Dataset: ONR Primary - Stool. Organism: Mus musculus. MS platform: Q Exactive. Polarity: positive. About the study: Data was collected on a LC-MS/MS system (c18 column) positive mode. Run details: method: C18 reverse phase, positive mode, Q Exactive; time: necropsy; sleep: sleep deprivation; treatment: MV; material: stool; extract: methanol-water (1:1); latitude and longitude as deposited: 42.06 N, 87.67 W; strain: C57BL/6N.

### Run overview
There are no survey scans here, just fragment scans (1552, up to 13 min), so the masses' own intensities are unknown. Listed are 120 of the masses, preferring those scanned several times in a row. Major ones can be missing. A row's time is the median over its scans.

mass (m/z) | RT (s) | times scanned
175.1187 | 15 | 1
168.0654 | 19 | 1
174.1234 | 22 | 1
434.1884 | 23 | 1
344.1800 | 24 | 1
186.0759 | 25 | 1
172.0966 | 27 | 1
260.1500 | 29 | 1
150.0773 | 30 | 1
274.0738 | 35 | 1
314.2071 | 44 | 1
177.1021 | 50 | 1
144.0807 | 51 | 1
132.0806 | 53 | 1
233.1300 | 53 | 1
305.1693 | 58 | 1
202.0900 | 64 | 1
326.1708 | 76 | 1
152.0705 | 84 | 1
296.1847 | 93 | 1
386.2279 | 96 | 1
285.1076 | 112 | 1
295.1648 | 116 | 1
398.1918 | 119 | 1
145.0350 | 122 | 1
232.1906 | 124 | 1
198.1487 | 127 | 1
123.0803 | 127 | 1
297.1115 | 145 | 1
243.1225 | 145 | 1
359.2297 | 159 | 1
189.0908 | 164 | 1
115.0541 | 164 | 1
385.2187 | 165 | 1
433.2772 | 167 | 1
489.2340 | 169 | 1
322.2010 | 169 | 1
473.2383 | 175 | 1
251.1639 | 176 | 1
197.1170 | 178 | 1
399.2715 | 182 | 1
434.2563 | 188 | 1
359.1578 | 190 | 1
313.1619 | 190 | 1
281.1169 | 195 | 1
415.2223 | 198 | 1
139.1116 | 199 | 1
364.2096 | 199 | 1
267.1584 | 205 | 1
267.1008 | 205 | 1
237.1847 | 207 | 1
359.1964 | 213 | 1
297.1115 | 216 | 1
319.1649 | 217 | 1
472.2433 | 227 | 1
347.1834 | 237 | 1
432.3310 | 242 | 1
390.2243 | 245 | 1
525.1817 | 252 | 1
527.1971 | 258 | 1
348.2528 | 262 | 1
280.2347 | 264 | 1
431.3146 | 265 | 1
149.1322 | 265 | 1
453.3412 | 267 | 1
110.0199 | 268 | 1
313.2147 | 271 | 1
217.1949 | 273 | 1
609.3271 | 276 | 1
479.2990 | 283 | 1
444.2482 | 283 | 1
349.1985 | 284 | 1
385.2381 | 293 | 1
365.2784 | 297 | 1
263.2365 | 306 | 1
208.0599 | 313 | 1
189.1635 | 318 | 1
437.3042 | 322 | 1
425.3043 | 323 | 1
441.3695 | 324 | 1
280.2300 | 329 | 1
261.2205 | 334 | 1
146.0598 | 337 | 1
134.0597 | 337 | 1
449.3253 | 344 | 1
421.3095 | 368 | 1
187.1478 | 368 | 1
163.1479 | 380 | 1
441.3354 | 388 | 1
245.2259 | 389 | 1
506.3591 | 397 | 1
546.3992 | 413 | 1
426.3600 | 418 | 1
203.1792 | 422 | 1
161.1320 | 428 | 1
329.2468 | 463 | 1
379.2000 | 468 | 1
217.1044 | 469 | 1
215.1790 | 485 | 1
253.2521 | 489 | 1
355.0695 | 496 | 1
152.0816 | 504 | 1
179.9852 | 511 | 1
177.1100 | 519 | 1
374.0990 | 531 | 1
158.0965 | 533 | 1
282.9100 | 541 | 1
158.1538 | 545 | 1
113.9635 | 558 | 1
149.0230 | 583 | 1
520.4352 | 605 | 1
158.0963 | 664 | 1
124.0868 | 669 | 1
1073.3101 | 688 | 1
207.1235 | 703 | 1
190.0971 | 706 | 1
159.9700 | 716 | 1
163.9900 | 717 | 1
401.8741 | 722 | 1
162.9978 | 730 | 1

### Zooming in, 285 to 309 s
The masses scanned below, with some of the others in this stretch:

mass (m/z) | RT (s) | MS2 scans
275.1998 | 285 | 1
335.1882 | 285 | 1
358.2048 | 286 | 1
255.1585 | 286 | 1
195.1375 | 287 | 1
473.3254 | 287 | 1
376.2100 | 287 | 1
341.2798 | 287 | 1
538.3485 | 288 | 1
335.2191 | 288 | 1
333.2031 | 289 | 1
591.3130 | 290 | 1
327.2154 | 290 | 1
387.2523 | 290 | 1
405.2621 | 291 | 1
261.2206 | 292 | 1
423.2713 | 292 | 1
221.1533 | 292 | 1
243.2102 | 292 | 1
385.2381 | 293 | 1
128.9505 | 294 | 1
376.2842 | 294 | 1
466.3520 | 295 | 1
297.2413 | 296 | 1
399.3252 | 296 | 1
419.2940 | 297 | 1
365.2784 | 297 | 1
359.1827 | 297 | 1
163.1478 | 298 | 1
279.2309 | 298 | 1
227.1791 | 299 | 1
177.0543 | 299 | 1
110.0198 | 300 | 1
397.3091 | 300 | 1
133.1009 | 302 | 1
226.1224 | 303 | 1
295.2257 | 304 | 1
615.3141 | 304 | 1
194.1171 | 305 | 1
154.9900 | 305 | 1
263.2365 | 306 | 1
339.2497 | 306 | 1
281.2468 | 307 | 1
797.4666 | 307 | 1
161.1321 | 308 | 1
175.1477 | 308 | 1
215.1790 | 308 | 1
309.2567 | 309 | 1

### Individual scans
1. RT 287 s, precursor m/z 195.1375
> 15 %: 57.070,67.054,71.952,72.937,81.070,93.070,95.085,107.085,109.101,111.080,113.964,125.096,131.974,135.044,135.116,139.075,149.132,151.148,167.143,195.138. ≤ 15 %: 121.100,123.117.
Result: C12H19O2+; most likely C12H18O2 as [M+H]+. No structure assigned.
Annotated peaks: m/z 57.070 C4H9+; m/z 67.054 C5H7+; m/z 81.070 C6H9+; m/z 93.070 C7H9+; m/z 95.085 C7H11+; m/z 107.085 C8H11+ loss of C4H8O2; m/z 109.101 C8H13+ loss of C4H6O2; m/z 111.080 C7H11O+ loss of C5H8O; m/z 121.100 C9H13+ loss of C3H6O2; m/z 123.117 C9H15+ loss of C3H4O2; m/z 125.096 C8H13O+ loss of C4H6O; m/z 135.116 C10H15+ loss of C2H4O2; m/z 139.075 C8H11O2+ loss of C4H8; m/z 149.132 C11H17+ loss of CH2O2; m/z 151.148 C11H19+ loss of CO2; m/z 167.143 C11H19O+ loss of CO; m/z 195.138 C12H19O2+ (precursor)

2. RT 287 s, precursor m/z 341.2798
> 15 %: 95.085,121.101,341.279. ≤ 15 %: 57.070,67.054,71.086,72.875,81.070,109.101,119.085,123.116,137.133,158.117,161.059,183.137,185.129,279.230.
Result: Ion formula probably C19H37N2O3+.
Annotated peaks: m/z 57.070 C4H9+; m/z 67.054 C5H7+; m/z 71.086 C5H11+; m/z 81.070 C6H9+; m/z 95.085 C7H11+; m/z 109.101 C8H13+; m/z 119.085 C9H11+; m/z 121.101 C9H13+; m/z 123.116 C9H15+; m/z 137.133 C10H17+; m/z 158.117 C8H16NO2+; m/z 161.059 C10H9O2+; m/z 183.137 C11H19O2+; m/z 185.129 C9H17N2O2+; m/z 341.279 C19H37N2O3+ (precursor)

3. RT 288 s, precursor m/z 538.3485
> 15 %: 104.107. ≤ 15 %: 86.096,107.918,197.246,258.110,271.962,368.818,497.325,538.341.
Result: Likely the lipid LPC 18:1;O (C26H52NO8P, [M+H]+).
Annotated peaks: m/z 86.096 C5H12N+; m/z 104.107 C5H14NO+; m/z 258.110 C8H21NO6P+; m/z 497.325 C24H50O8P+ loss of C2H3N

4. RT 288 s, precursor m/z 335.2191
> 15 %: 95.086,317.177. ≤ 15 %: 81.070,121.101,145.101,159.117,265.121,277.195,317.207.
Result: Low-mass fragments fit 121.101 C9H13+, 95.086 C7H11+, 81.070 C6H9+. No formula scored well. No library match.

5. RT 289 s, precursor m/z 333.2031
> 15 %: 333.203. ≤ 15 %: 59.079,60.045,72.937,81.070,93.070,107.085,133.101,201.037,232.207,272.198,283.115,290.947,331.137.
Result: Ion formula probably C18H30NaO4+. A better scan would help confirm this.

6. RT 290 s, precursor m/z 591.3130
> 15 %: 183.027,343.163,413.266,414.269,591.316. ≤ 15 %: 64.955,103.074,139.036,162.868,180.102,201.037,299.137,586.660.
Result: C30H48NaO10+; most likely C30H48O10 as [M+Na]+. No structure assigned. Class: Steroids and steroid derivatives. Another ion of the same compound would help confirm this.
Annotated peaks: m/z 139.036 C5H8NaO3+; m/z 183.027 C6H8NaO5+; m/z 201.037 C6H10NaO6+; m/z 413.266 C24H38NaO4+; m/z 591.316 C30H48NaO10+ (precursor)

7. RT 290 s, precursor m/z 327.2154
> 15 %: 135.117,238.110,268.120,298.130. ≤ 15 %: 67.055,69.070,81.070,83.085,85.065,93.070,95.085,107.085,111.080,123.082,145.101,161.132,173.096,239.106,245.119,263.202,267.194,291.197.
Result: Ion formula probably C18H31O5+. A better scan would help confirm this. Much of the strong signal is not assigned to this ion.

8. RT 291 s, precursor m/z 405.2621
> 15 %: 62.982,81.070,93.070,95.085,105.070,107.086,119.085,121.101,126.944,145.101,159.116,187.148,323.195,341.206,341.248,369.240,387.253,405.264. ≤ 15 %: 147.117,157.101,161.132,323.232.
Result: C24H37O5+; most likely C24H36O5 as [M+H]+. No structure assigned. A better scan would help confirm this.
Ranked candidates for C24H36O5 [M+H]+: 6,7-diketolithocholic acid, CC(CCC(=O)O)C1CCC2C3C(=O)C(=O)C4CC(O)CCC4(C)C3CCC12C: 0.04; CC(CCC(=O)O)C1CCC2C3CCC4CC(O)C(=O)C(=O)C4(C)C3CCC12C: 0.04; 2beta,3beta-Dihydroxy-6-oxo-5alpha-chol-7-en-24-oic acid, CC(CCC(=O)O)C1CCC2C3=CC(=O)C4CC(O)C(O)CC4(C)C3CCC21C: 0.04; other: 0.88
Annotated peaks: m/z 81.070 C6H9+; m/z 93.070 C7H9+; m/z 95.085 C7H11+; m/z 105.070 C8H9+; m/z 107.086 C8H11+; m/z 119.085 C9H11+; m/z 121.101 C9H13+; m/z 145.101 C11H13+; m/z 147.117 C11H15+; m/z 157.101 C12H13+; m/z 159.116 C12H15+; m/z 161.132 C12H17+; m/z 187.148 C14H19+; m/z 341.248 C23H33O2+ loss of CH2O2 + H2O; m/z 387.253 C24H35O4+ loss of H2O; m/z 405.264 C24H37O5+ (precursor)

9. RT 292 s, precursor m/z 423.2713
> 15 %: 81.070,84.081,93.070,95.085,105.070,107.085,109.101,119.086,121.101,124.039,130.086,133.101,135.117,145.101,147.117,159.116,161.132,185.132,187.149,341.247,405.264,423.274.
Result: Low-mass fragments fit 161.132 C12H17+, 159.116 C12H15+, 147.117 C11H15+, 145.101 C11H13+, 135.117 C10H15+, 133.101 C10H13+, 130.086 C6H12NO2+, 124.039 C6H6NO2+, 121.101 C9H13+, 119.086 C9H11+, 109.101 C8H13+, 107.085 C8H11+, 105.070 C8H9+, 95.085 C7H11+, 93.070 C7H9+, 84.081 C5H10N+, 81.070 C6H9+. No formula scored well. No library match.

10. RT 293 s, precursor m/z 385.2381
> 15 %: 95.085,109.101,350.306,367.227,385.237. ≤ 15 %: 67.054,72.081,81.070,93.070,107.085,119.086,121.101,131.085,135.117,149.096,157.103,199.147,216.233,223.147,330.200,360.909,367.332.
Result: Ion formula probably C24H33O4+.
Annotated peaks: m/z 67.054 C5H7+; m/z 81.070 C6H9+; m/z 93.070 C7H9+; m/z 95.085 C7H11+; m/z 107.085 C8H11+; m/z 109.101 C8H13+; m/z 119.086 C9H11+; m/z 121.101 C9H13+; m/z 131.085 C10H11+; m/z 135.117 C10H15+; m/z 149.096 C10H13O+; m/z 199.147 C15H19+; m/z 223.147 C17H19+; m/z 367.227 C24H31O3+ loss of H2O; m/z 385.237 C24H33O4+ (precursor)

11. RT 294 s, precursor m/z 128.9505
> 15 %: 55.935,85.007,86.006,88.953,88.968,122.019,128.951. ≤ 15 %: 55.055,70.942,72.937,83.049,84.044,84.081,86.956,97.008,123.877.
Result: Likely inorganic or metal-containing ion.

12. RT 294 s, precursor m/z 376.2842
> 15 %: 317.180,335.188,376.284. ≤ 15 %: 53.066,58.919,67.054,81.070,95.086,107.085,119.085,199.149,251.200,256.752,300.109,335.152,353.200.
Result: Ion formula C23H38NO3+; adduct and structure open. A better scan would help confirm this.

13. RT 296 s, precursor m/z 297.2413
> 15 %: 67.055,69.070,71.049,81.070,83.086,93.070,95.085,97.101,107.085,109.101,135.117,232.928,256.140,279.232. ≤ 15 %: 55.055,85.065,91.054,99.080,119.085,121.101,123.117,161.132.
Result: A weak lead: FA 18:1;O2, C18H34O4, [M+H-H2O]+.
Annotated peaks: m/z 55.055 C4H7+; m/z 67.055 C5H7+; m/z 69.070 C5H9+; m/z 71.049 C4H7O+; m/z 81.070 C6H9+; m/z 83.086 C6H11+; m/z 85.065 C5H9O+; m/z 91.054 C7H7+; m/z 93.070 C7H9+; m/z 95.085 C7H11+; m/z 97.101 C7H13+; m/z 99.080 C6H11O+; m/z 107.085 C8H11+; m/z 109.101 C8H13+; m/z 119.085 C9H11+; m/z 121.101 C9H13+; m/z 123.117 C9H15+; m/z 135.117 C10H15+; m/z 161.132 C12H17+; m/z 279.232 C18H31O2+ loss of H2O

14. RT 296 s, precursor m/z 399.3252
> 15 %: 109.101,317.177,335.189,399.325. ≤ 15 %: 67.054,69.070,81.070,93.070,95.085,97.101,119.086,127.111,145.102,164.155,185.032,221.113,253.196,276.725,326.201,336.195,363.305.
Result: Ion formula C27H43O2+; adduct and structure open. A better scan would help confirm this.

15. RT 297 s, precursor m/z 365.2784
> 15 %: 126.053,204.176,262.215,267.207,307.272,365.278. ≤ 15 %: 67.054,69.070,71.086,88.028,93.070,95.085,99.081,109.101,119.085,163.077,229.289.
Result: Tentatively Lauramidopropyl betaine, CCCCCCCCCCCC(=O)NCCC[N+](C)(C)CC(=O)[O-] or a related isomer (C19H38N2O3, [M+Na]+). Another ion of the same compound would help confirm this.
Annotated peaks: m/z 67.054 C5H7+; m/z 69.070 C5H9+; m/z 71.086 C5H11+; m/z 93.070 C7H9+; m/z 95.085 C7H11+; m/z 99.081 C6H11O+; m/z 109.101 C8H13+; m/z 119.085 C9H11+; m/z 126.053 C4H9NNaO2+; m/z 262.215 C15H29NNaO+; m/z 307.272 C17H36N2NaO+ loss of C2H2O2; m/z 365.278 C19H38N2NaO3+ (precursor)

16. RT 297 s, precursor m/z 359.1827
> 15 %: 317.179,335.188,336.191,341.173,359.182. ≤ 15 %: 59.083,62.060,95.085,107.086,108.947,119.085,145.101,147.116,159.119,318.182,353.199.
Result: Ion formula probably C19H28NaO5+.

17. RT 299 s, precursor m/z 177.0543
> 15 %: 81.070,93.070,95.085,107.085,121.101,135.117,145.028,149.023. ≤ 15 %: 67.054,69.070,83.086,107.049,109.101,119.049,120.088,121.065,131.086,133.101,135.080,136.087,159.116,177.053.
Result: Ion formula C10H9O3+; adduct and structure open.

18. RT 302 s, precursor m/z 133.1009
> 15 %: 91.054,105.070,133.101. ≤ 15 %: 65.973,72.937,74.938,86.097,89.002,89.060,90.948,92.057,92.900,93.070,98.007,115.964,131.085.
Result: C10H13+; most likely C10H14O as [M+H-H2O]+. No structure assigned. A better scan would help confirm this.
Annotated peaks: m/z 91.054 C7H7+ loss of C3H6; m/z 105.070 C8H9+ loss of C2H4; m/z 133.101 C10H13+ (precursor)

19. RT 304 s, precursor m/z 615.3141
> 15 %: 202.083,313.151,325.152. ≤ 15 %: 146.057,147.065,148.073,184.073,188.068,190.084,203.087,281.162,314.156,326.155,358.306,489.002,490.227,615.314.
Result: [M+Na]+ of C33H44N4O6, probably Urobilinogen, CCC1=C(C)C(Cc2[nH]c(Cc3[nH]c(CC4NC(=O)C(C)=C4CC)c(C)c3CCC(=O)O)c(CCC(=O)O)c2C)NC1=O.
Ranked candidates for C33H44N4O6 [M+Na]+: Urobilinogen, CCC1=C(C)C(Cc2[nH]c(Cc3[nH]c(CC4NC(=O)C(C)=C4CC)c(C)c3CCC(=O)O)c(CCC(=O)O)c2C)NC1=O: 0.74; CCC1=C(C)C(Cc2[nH]c(Cc3[nH]c(CC4NC(=O)C(CC)=C4C)c(C)c3CCC(=O)O)c(CCC(=O)O)c2C)NC1=O: 0.08; other: 0.18
Annotated peaks: m/z 146.057 C7H9NNaO+; m/z 188.068 C9H11NNaO2+; m/z 190.084 C9H13NNaO2+; m/z 202.083 C10H13NNaO2+; m/z 615.314 C33H44N4NaO6+ (precursor)

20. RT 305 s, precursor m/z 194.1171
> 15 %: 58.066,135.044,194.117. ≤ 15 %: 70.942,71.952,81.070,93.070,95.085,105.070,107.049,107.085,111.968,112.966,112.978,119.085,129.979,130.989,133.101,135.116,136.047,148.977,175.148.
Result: C11H16NO2+; most likely C11H16NO2 as [M]+. No structure assigned.
Ranked candidates for C11H16NO2 [M]+: (4-carboxyphenyl)methyl-trimethylazanium, C[N+](C)(C)Cc1ccc(C(=O)O)cc1: 0.48; (3-carboxyphenyl)methyl-trimethylazanium, C[N+](C)(C)Cc1cccc(C(=O)O)c1: 0.03; other: 0.49
Annotated peaks: m/z 58.066 C3H8N+; m/z 95.085 C7H11+ loss of C4H5NO2; m/z 107.049 C7H7O+ loss of C4H9NO; m/z 133.101 C10H13+ loss of CH3NO2; m/z 135.044 C8H7O2+ loss of C3H9N; m/z 194.117 C11H16NO2+ (precursor)

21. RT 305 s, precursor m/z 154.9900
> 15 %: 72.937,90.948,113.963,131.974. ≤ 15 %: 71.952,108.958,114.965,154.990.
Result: Likely inorganic or metal-containing ion.

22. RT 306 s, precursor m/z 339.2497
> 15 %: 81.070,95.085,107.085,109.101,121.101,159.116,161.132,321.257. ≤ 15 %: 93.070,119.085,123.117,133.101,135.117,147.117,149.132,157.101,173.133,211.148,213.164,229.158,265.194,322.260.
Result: Ion formula C18H36NaO4+; adduct and structure open. A better scan would help confirm this.
Ranked candidates for C18H36O4 [M+Na]+: 9,10-Dihydroxystearic acid, CCCCCCCCC(O)C(O)CCCCCCCC(=O)O: 0.17; 10,11-dihydroxy stearic acid, CCCCCCCC(O)C(O)CCCCCCCCC(=O)O: 0.03; other: 0.80
Annotated peaks: m/z 81.070 C6H9+; m/z 93.070 C7H9+; m/z 95.085 C7H11+; m/z 107.085 C8H11+; m/z 109.101 C8H13+; m/z 119.085 C9H11+; m/z 121.101 C9H13+; m/z 123.117 C9H15+; m/z 133.101 C10H13+; m/z 135.117 C10H15+; m/z 147.117 C11H15+; m/z 149.132 C11H17+; m/z 159.116 C12H15+; m/z 161.132 C12H17+; m/z 173.133 C13H17+

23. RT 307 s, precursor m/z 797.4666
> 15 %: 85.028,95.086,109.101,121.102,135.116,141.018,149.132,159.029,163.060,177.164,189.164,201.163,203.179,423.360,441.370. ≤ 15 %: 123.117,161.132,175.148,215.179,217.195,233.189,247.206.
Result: Tentatively Soyasaponin III, CC1(C)CC(O)C2(C)CCC3(C)C(=CCC4C5(C)CCC(OC6OC(C(=O)O)C(O)C(O)C6OC6OC(CO)C(O)C(O)C6O)C(C)(CO)C5CCC43C)C2C1 or a related isomer (C42H68O14, [M+H]+).
Ranked candidates for C42H68O14 [M+H]+: Soyasaponin III, CC1(C)CC(O)C2(C)CCC3(C)C(=CCC4C5(C)CCC(OC6OC(C(=O)O)C(O)C(O)C6OC6OC(CO)C(O)C(O)C6O)C(C)(CO)C5CCC43C)C2C1: 0.29; other: 0.71
Annotated peaks: m/z 85.028 C4H5O2+; m/z 95.086 C7H11+; m/z 109.101 C8H13+; m/z 121.102 C9H13+; m/z 123.117 C9H15+; m/z 135.116 C10H15+; m/z 141.018 C6H5O4+; m/z 149.132 C11H17+; m/z 159.029 C6H7O5+; m/z 161.132 C12H17+; m/z 163.060 C6H11O5+; m/z 175.148 C13H19+; m/z 177.164 C13H21+; m/z 189.164 C14H21+; m/z 201.163 C15H21+; m/z 203.179 C15H23+; m/z 215.179 C16H23+; m/z 217.195 C16H25+; m/z 233.189 C16H25O+; m/z 247.206 C17H27O+; m/z 423.360 C30H47O+

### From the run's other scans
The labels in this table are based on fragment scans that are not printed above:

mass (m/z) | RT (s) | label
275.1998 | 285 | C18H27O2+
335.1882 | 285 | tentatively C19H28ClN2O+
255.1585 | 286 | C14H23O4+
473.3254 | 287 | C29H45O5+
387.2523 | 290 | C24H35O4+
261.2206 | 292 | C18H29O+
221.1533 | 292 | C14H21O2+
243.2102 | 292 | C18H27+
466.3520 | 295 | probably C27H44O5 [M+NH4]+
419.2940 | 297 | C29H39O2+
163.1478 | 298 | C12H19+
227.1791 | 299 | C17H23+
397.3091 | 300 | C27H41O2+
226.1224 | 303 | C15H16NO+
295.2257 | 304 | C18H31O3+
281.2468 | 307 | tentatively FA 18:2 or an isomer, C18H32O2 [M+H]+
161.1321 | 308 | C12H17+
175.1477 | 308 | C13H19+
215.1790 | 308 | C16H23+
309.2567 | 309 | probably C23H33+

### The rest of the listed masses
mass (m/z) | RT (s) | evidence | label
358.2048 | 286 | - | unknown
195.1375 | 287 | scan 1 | probably C12H18O2 [M+H]+
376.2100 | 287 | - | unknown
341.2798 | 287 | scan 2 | tentatively C19H37N2O3+
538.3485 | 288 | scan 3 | likely LPC 18:1;O, C26H52NO8P [M+H]+
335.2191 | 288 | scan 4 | unknown
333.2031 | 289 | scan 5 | tentatively C18H30NaO4+
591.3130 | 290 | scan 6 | probably C30H48O10 [M+Na]+
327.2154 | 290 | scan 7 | tentatively C18H31O5+ (the spectrum may be mixed)
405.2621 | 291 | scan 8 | probably C24H36O5 [M+H]+
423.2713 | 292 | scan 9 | unknown
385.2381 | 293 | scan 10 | tentatively C24H33O4+
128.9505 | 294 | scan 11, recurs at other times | probably an inorganic or metal-containing ion (perhaps background, or a peak's tail)
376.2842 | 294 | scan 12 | probably C23H38NO3+
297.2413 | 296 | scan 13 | tentatively FA 18:1;O2, C18H34O4 [M+H-H2O]+
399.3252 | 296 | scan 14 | probably C27H43O2+
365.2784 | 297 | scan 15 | tentatively Lauramidopropyl betaine or an isomer, C19H38N2O3 [M+Na]+, usually a lab contaminant
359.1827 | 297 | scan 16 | tentatively C19H28NaO5+
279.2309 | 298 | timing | probably [M+H-2H2O]+ of the molecule that gives 297.2413 (tentatively FA 18:1;O2)
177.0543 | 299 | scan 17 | probably C10H9O3+
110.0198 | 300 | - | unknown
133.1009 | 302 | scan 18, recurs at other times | probably C10H14O [M+H-H2O]+ (perhaps background, or a peak's tail)
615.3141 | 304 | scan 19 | likely Urobilinogen, C33H44N4O6 [M+Na]+
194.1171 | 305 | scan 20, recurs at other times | probably C11H16NO2 [M]+ (perhaps background, or a peak's tail)
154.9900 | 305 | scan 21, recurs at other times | probably an inorganic or metal-containing ion (perhaps background, or a peak's tail)
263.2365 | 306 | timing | probably [M+H-H2O]+ of the molecule that gives 281.2468 (tentatively FA 18:2 or an isomer)
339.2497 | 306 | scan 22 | probably C18H36NaO4+
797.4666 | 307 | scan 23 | tentatively Soyasaponin III or an isomer, C42H68O14 [M+H]+

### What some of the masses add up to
- At 296 s, 2 masses probably come from one molecule, tentatively FA 18:1;O2 (C18H34O4): 297.2413 [M+H-H2O]+ and 279.2309 [M+H-2H2O]+.
- At 307 s, 2 masses probably come from one molecule, tentatively FA 18:2 or an isomer (C18H32O2): 281.2468 [M+H]+ and 263.2365 [M+H-H2O]+.